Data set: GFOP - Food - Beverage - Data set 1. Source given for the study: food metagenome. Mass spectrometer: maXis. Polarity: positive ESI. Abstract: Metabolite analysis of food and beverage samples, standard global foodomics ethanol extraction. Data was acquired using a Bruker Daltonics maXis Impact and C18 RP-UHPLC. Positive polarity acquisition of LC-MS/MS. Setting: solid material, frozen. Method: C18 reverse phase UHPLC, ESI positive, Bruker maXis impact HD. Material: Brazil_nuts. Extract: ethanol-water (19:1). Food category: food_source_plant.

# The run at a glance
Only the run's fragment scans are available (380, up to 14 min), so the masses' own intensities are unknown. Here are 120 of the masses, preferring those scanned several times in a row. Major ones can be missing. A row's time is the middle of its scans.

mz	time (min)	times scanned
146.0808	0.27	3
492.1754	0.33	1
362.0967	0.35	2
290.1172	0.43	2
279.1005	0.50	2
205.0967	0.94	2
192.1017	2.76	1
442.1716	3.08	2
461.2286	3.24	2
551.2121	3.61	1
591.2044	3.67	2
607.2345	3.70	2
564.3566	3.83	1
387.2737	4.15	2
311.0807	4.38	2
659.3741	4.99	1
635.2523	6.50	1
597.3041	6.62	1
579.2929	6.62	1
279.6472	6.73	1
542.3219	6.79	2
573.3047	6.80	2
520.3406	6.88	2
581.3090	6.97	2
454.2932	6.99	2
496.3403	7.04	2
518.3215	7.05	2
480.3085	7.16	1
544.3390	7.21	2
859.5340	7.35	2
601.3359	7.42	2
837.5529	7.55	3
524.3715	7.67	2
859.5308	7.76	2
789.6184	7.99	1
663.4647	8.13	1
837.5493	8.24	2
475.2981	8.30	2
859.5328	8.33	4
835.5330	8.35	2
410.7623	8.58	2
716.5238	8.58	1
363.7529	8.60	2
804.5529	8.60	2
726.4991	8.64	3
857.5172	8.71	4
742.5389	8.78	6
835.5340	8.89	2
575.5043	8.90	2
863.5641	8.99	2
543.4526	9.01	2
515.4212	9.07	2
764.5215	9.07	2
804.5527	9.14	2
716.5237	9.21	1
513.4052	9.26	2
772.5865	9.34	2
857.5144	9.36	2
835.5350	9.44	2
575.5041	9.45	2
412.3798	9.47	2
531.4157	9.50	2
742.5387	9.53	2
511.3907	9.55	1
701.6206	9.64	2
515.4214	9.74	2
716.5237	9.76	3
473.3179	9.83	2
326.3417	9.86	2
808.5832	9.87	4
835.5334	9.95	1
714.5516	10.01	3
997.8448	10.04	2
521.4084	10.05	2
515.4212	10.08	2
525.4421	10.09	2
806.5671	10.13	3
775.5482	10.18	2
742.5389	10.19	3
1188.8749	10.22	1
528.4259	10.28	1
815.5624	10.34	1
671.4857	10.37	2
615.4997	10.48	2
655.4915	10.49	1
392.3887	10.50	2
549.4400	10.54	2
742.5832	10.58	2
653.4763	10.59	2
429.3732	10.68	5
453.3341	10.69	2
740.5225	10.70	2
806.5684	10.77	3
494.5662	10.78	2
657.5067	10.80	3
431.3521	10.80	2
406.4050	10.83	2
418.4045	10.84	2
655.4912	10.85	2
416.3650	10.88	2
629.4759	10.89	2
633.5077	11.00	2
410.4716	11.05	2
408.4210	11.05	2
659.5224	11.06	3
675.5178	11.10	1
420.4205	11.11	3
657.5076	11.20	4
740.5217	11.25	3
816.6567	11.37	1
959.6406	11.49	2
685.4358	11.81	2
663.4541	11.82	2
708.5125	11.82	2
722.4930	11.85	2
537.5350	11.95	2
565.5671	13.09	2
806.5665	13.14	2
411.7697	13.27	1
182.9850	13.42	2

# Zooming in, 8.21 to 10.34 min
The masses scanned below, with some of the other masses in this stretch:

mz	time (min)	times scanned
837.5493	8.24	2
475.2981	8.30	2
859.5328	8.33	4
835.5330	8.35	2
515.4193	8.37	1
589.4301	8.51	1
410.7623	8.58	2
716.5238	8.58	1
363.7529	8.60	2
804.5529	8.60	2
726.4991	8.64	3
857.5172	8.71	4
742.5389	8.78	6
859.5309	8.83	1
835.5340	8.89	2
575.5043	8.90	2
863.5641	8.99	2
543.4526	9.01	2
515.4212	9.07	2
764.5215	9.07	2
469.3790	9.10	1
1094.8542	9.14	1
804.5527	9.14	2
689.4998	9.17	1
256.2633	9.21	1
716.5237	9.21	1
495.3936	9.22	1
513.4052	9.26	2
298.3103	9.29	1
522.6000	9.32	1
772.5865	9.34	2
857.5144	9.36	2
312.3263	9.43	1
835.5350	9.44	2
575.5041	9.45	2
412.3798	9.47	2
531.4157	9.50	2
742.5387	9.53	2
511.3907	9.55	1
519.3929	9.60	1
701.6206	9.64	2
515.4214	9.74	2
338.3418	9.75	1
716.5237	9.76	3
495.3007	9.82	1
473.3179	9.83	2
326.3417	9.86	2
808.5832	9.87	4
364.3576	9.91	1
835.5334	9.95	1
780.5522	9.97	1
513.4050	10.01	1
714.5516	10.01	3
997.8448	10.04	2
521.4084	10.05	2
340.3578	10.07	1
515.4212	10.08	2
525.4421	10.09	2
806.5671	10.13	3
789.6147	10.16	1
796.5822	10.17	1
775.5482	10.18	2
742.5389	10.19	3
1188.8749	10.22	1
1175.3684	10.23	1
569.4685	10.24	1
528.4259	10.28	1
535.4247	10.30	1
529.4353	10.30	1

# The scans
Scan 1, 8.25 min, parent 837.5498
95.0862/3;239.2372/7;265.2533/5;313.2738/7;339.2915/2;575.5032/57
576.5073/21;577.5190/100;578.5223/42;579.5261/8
Likely formula C43H81O13P ([M+H]+, ion C43H82O13P+). Class: Glycerophospholipids.

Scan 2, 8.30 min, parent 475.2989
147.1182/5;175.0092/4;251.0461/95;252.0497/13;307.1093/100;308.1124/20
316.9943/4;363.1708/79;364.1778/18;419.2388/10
Likely formula C28H43O4P ([M+H]+, ion C28H44O4P+). Class: Organic phosphoric acids and derivatives.

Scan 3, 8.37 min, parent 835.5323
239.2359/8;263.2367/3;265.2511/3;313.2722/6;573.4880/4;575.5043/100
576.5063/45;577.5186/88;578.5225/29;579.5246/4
Tentatively the lipid PI 34:2 (C43H79O13P, [M+H]+).

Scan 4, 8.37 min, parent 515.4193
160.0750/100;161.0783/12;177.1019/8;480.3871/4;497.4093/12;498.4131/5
Likely formula C32H54N2O3 ([M+H]+, ion C32H55N2O3+). Class: Indoles and derivatives.

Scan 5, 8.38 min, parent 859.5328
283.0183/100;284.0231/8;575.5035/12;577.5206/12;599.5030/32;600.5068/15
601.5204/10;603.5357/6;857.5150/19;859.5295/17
The ion is C45H80O13P+. This scan alone may not settle the call.

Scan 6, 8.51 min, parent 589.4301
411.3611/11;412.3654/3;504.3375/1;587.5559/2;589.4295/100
Tentative composition C30H62NaO9+. This ion alone may not settle the call.

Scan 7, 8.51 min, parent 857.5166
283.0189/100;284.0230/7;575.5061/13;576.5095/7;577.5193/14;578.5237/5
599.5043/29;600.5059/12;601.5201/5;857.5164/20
Lipid PI 34:2 (C43H79O13P, [M+Na]+); chains and positions are not fixed.

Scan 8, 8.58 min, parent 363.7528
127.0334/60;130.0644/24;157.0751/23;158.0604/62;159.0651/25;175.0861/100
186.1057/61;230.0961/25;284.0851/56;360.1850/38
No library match. Formula: undetermined. Small ions: 157.0751 C10H9N2+, 130.0644 C9H8N+.

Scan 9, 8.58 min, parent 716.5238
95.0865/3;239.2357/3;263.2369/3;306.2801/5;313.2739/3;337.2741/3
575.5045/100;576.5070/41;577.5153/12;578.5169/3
Level 3: PE 34:2 | C39H74NO8P | [M+H]+.

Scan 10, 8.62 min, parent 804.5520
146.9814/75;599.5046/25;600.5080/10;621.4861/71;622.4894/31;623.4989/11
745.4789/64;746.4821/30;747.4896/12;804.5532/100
Likely formula C44H80NO8P ([M+Na]+, ion C44H80NNaO8P+). Class: Glycerophospholipids.

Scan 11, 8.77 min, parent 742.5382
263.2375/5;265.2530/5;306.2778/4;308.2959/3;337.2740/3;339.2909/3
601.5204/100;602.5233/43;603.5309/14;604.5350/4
phosphatidylethanolamine; PE 36:3; C41H76NO8P; [M+H]+.

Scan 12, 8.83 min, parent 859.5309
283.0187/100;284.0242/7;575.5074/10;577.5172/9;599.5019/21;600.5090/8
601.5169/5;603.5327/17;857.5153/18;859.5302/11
Tentative composition C45H80O13P+. This scan alone may not settle the call.

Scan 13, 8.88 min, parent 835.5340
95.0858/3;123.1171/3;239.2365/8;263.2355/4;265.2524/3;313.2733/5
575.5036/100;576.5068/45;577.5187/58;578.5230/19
Tentatively the lipid PI 34:2 (C43H79O13P, [M+H]+).

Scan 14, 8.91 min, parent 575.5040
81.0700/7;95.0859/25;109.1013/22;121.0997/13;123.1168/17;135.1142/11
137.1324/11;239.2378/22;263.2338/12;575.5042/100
Tentative composition C37H67O4+.

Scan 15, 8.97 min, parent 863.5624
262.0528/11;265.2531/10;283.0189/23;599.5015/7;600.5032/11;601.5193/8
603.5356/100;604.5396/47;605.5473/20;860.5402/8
Likely formula C45H83O13P ([M+H]+, ion C45H84O13P+).

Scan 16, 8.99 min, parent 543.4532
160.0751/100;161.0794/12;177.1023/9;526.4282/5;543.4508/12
Likely formula C34H58N2O3 ([M+H]+, ion C34H59N2O3+). Class: Indoles and derivatives.

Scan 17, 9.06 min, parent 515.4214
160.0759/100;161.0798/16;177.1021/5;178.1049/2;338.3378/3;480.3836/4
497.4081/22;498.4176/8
Likely formula C32H54N2O3 ([M+H]+, ion C32H55N2O3+). Class: Indoles and derivatives.

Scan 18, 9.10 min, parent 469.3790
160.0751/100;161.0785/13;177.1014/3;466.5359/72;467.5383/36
Likely the lipid FA 20:1 amide of serotonin (C30H48N2O2, [M+H]+). Some main peaks are unassigned, so the spectrum may be mixed.

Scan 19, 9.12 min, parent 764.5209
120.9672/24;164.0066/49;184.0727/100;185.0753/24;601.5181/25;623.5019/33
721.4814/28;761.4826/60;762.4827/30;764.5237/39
The ion is C41H76NNaO8P+.

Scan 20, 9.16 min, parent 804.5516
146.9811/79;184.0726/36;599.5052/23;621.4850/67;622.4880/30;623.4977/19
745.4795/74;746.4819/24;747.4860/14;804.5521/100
Tentatively the lipid PC 36:4 (C44H80NO8P, [M+Na]+).

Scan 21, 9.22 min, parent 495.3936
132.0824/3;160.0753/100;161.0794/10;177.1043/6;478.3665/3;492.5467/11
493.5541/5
Likely formula C32H50N2O2 ([M+H]+, ion C32H51N2O2+). Class: Indoles and derivatives.

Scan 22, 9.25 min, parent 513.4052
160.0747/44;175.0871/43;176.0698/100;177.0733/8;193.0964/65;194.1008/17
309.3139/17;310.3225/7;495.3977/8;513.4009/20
Likely formula C32H52N2O3 ([M+H]+, ion C32H53N2O3+). Class: Indoles and derivatives.
Possible structures for C32H52N2O3 [M+H]+ (probability): CCCCCCCCC=CCCCCCCCCCCCC(=O)NCCc1c[nH]c2ccc(O)c(O)c12 (in silico): 5% | CCCCCCCCC=CCCCCCCCCCCCC(=O)NCCc1c[nH]c2cc(O)c(O)cc12 (in silico): 5% | CCCCCCCCC=CCCCCCCCCCCCC(=O)NCCc1c[nH]c2c(O)cc(O)cc12 (in silico): 3% | something else: 87%

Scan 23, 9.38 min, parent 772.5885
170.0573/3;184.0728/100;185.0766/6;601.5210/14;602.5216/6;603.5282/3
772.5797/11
Tentative composition C43H83NO8P+.

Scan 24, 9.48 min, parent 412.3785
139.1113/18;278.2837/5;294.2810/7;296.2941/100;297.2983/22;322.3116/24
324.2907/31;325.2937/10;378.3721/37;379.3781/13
Likely formula C25H49NO3 ([M+H]+, ion C25H50NO3+).

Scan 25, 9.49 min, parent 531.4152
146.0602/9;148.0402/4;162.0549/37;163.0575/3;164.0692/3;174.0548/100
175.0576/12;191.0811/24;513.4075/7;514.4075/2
Likely formula C32H54N2O4 ([M+H]+, ion C32H55N2O4+). Class: Indoles and derivatives.
Possible structures for C32H54N2O4 [M+H]+ (probability): CCCCCCCCCCCCCCCCCCCCCC(=O)NCCC1(O)C(=O)Nc2ccc(O)cc21 (in silico): 14% | something else: 86%

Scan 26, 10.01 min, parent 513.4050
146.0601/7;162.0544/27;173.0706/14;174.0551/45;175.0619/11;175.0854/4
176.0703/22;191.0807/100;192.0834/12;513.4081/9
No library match. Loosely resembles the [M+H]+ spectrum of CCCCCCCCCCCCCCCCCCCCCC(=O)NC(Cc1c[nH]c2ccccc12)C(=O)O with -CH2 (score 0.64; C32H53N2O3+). Formula: undetermined.

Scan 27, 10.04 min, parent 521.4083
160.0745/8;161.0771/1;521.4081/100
Likely N-behenoyl-5-hydroxytryptamide, CCCCCCCCCCCCCCCCCCCCCC(=O)NCCc1c[nH]c2ccc(O)cc12 or a close isomer (C32H54N2O2, [M+Na]+). Class: Indoles and derivatives. This ion alone may not settle the call.

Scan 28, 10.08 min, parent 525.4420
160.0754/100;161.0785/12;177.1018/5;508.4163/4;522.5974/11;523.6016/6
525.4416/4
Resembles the [M+H]+ spectrum of FA 22:1 amide of serotonin (m/z 497.4102); the precursor differs by +C2H4. Ion C34H57N2O2+, neutral C34H56N2O2. Probably C2H4 more (chain two carbons longer, or two methyls); the site is not known.

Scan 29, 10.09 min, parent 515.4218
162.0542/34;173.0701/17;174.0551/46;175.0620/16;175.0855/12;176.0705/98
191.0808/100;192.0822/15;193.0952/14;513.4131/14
Likely formula C32H54N2O3 ([M+H]+, ion C32H55N2O3+). Class: Indoles and derivatives.
Possible structures for C32H54N2O3 [M+H]+ (probability): CCCCCCCCCCCCCCCCCCCCCC(=O)NCCc1c[nH]c2ccc(O)c(O)c12 (in silico): 8% | CCCCCCCCCCCCCCCCCCCCCC(=O)NCCc1c[nH]c2cc(O)c(O)cc12 (in silico): 6% | something else: 86%

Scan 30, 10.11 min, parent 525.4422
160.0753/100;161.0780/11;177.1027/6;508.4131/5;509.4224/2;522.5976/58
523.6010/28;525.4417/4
Likely formula C34H56N2O2 ([M+H]+, ion C34H57N2O2+). Class: Indoles and derivatives.

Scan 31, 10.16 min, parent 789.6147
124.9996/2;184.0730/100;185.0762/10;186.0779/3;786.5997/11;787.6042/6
Tentatively the lipid PC 36:1 (C44H86NO8P, [M+H]+). What was isolated is the M+1 isotope of that ion.

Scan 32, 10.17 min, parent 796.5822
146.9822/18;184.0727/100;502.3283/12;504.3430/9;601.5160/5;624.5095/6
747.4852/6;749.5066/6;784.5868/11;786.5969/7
Tentative composition C45H83NO8P+.

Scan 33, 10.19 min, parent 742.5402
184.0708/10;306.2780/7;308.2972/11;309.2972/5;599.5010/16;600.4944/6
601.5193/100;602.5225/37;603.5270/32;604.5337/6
The ion is C41H77NO8P+. Class: Glycerophospholipids.

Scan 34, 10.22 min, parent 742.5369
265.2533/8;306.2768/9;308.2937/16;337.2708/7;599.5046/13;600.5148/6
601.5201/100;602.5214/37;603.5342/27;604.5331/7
The ion is C41H77NO8P+. Class: Glycerophospholipids.

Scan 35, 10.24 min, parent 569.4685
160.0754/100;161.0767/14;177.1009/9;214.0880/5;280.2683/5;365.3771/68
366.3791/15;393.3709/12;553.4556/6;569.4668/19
Tentative composition C36H61N2O3+.

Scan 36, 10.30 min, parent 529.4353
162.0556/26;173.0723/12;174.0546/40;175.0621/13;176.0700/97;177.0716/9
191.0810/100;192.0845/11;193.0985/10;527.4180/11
The ion is C33H57N2O3+. Class: Indoles and derivatives.
Possible structures for C33H56N2O3 [M+H]+ (probability): n-tricosanoyl-4,5-dihydroxytryptamine, CCCCCCCCCCCCCCCCCCCCCCC(=O)NCCc1c[nH]c2ccc(O)c(O)c12: 13% | something else: 87%

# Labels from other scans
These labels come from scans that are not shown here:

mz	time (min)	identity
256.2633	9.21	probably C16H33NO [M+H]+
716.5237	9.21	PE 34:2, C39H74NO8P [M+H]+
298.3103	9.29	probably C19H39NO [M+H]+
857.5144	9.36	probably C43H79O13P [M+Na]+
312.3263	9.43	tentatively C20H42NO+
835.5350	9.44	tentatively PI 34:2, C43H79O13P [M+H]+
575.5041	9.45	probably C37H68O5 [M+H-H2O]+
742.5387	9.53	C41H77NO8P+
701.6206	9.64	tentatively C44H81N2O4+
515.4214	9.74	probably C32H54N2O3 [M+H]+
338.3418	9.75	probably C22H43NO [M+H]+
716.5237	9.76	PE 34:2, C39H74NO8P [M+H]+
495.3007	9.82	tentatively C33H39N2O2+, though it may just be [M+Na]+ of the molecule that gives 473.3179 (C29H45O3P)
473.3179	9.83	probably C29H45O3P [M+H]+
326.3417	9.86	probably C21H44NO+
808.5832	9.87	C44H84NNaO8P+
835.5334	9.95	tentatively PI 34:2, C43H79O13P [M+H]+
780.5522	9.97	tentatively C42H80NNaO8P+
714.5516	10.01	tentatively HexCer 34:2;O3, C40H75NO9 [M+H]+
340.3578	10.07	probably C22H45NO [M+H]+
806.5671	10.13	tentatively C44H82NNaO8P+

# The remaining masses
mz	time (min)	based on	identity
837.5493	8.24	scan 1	probably C43H81O13P [M+H]+
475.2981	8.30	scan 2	probably C28H43O4P [M+H]+
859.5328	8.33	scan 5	probably C45H80O13P+
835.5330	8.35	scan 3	tentatively PI 34:2, C43H79O13P [M+H]+
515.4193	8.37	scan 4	probably C32H54N2O3 [M+H]+
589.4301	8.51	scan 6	tentatively C30H62NaO9+
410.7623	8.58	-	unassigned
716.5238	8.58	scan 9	PE 34:2, C39H74NO8P [M+H]+
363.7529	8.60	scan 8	unassigned
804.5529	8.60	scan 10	probably C44H80NO8P [M+Na]+
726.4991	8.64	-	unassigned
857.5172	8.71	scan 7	PI 34:2, C43H79O13P [M+Na]+
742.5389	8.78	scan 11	PE 36:3, C41H76NO8P [M+H]+
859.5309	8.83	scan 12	tentatively C45H80O13P+
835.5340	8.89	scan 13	tentatively PI 34:2, C43H79O13P [M+H]+
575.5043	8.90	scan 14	tentatively C37H67O4+
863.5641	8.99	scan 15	probably C45H83O13P [M+H]+
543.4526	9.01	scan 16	probably C34H58N2O3 [M+H]+
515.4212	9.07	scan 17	probably C32H54N2O3 [M+H]+
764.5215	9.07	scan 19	probably C41H76NNaO8P+
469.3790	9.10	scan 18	likely FA 20:1 amide of serotonin, C30H48N2O2 [M+H]+ (the spectrum may be mixed)
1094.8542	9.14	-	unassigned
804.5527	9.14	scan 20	tentatively PC 36:4, C44H80NO8P [M+Na]+
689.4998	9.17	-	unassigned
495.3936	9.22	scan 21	probably C32H50N2O2 [M+H]+
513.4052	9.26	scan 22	probably C32H52N2O3 [M+H]+
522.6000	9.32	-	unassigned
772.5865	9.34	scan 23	tentatively C43H83NO8P+
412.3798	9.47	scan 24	probably C25H49NO3 [M+H]+
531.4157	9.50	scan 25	probably C32H54N2O4 [M+H]+
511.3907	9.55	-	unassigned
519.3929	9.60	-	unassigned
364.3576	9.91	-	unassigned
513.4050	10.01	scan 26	unassigned
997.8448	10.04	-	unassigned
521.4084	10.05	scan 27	likely N-behenoyl-5-hydroxytryptamide or an isomer, C32H54N2O2 [M+Na]+
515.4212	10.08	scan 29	probably C32H54N2O3 [M+H]+
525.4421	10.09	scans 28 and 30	probably C34H56N2O2 [M+H]+
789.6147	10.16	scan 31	perhaps an isotope peak of C44H87NO8P+
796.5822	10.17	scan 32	tentatively C45H83NO8P+
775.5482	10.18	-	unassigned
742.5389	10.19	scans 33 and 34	C41H77NO8P+
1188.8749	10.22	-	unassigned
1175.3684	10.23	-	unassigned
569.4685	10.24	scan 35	tentatively C36H61N2O3+
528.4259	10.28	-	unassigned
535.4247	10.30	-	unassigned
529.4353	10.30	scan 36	C33H57N2O3+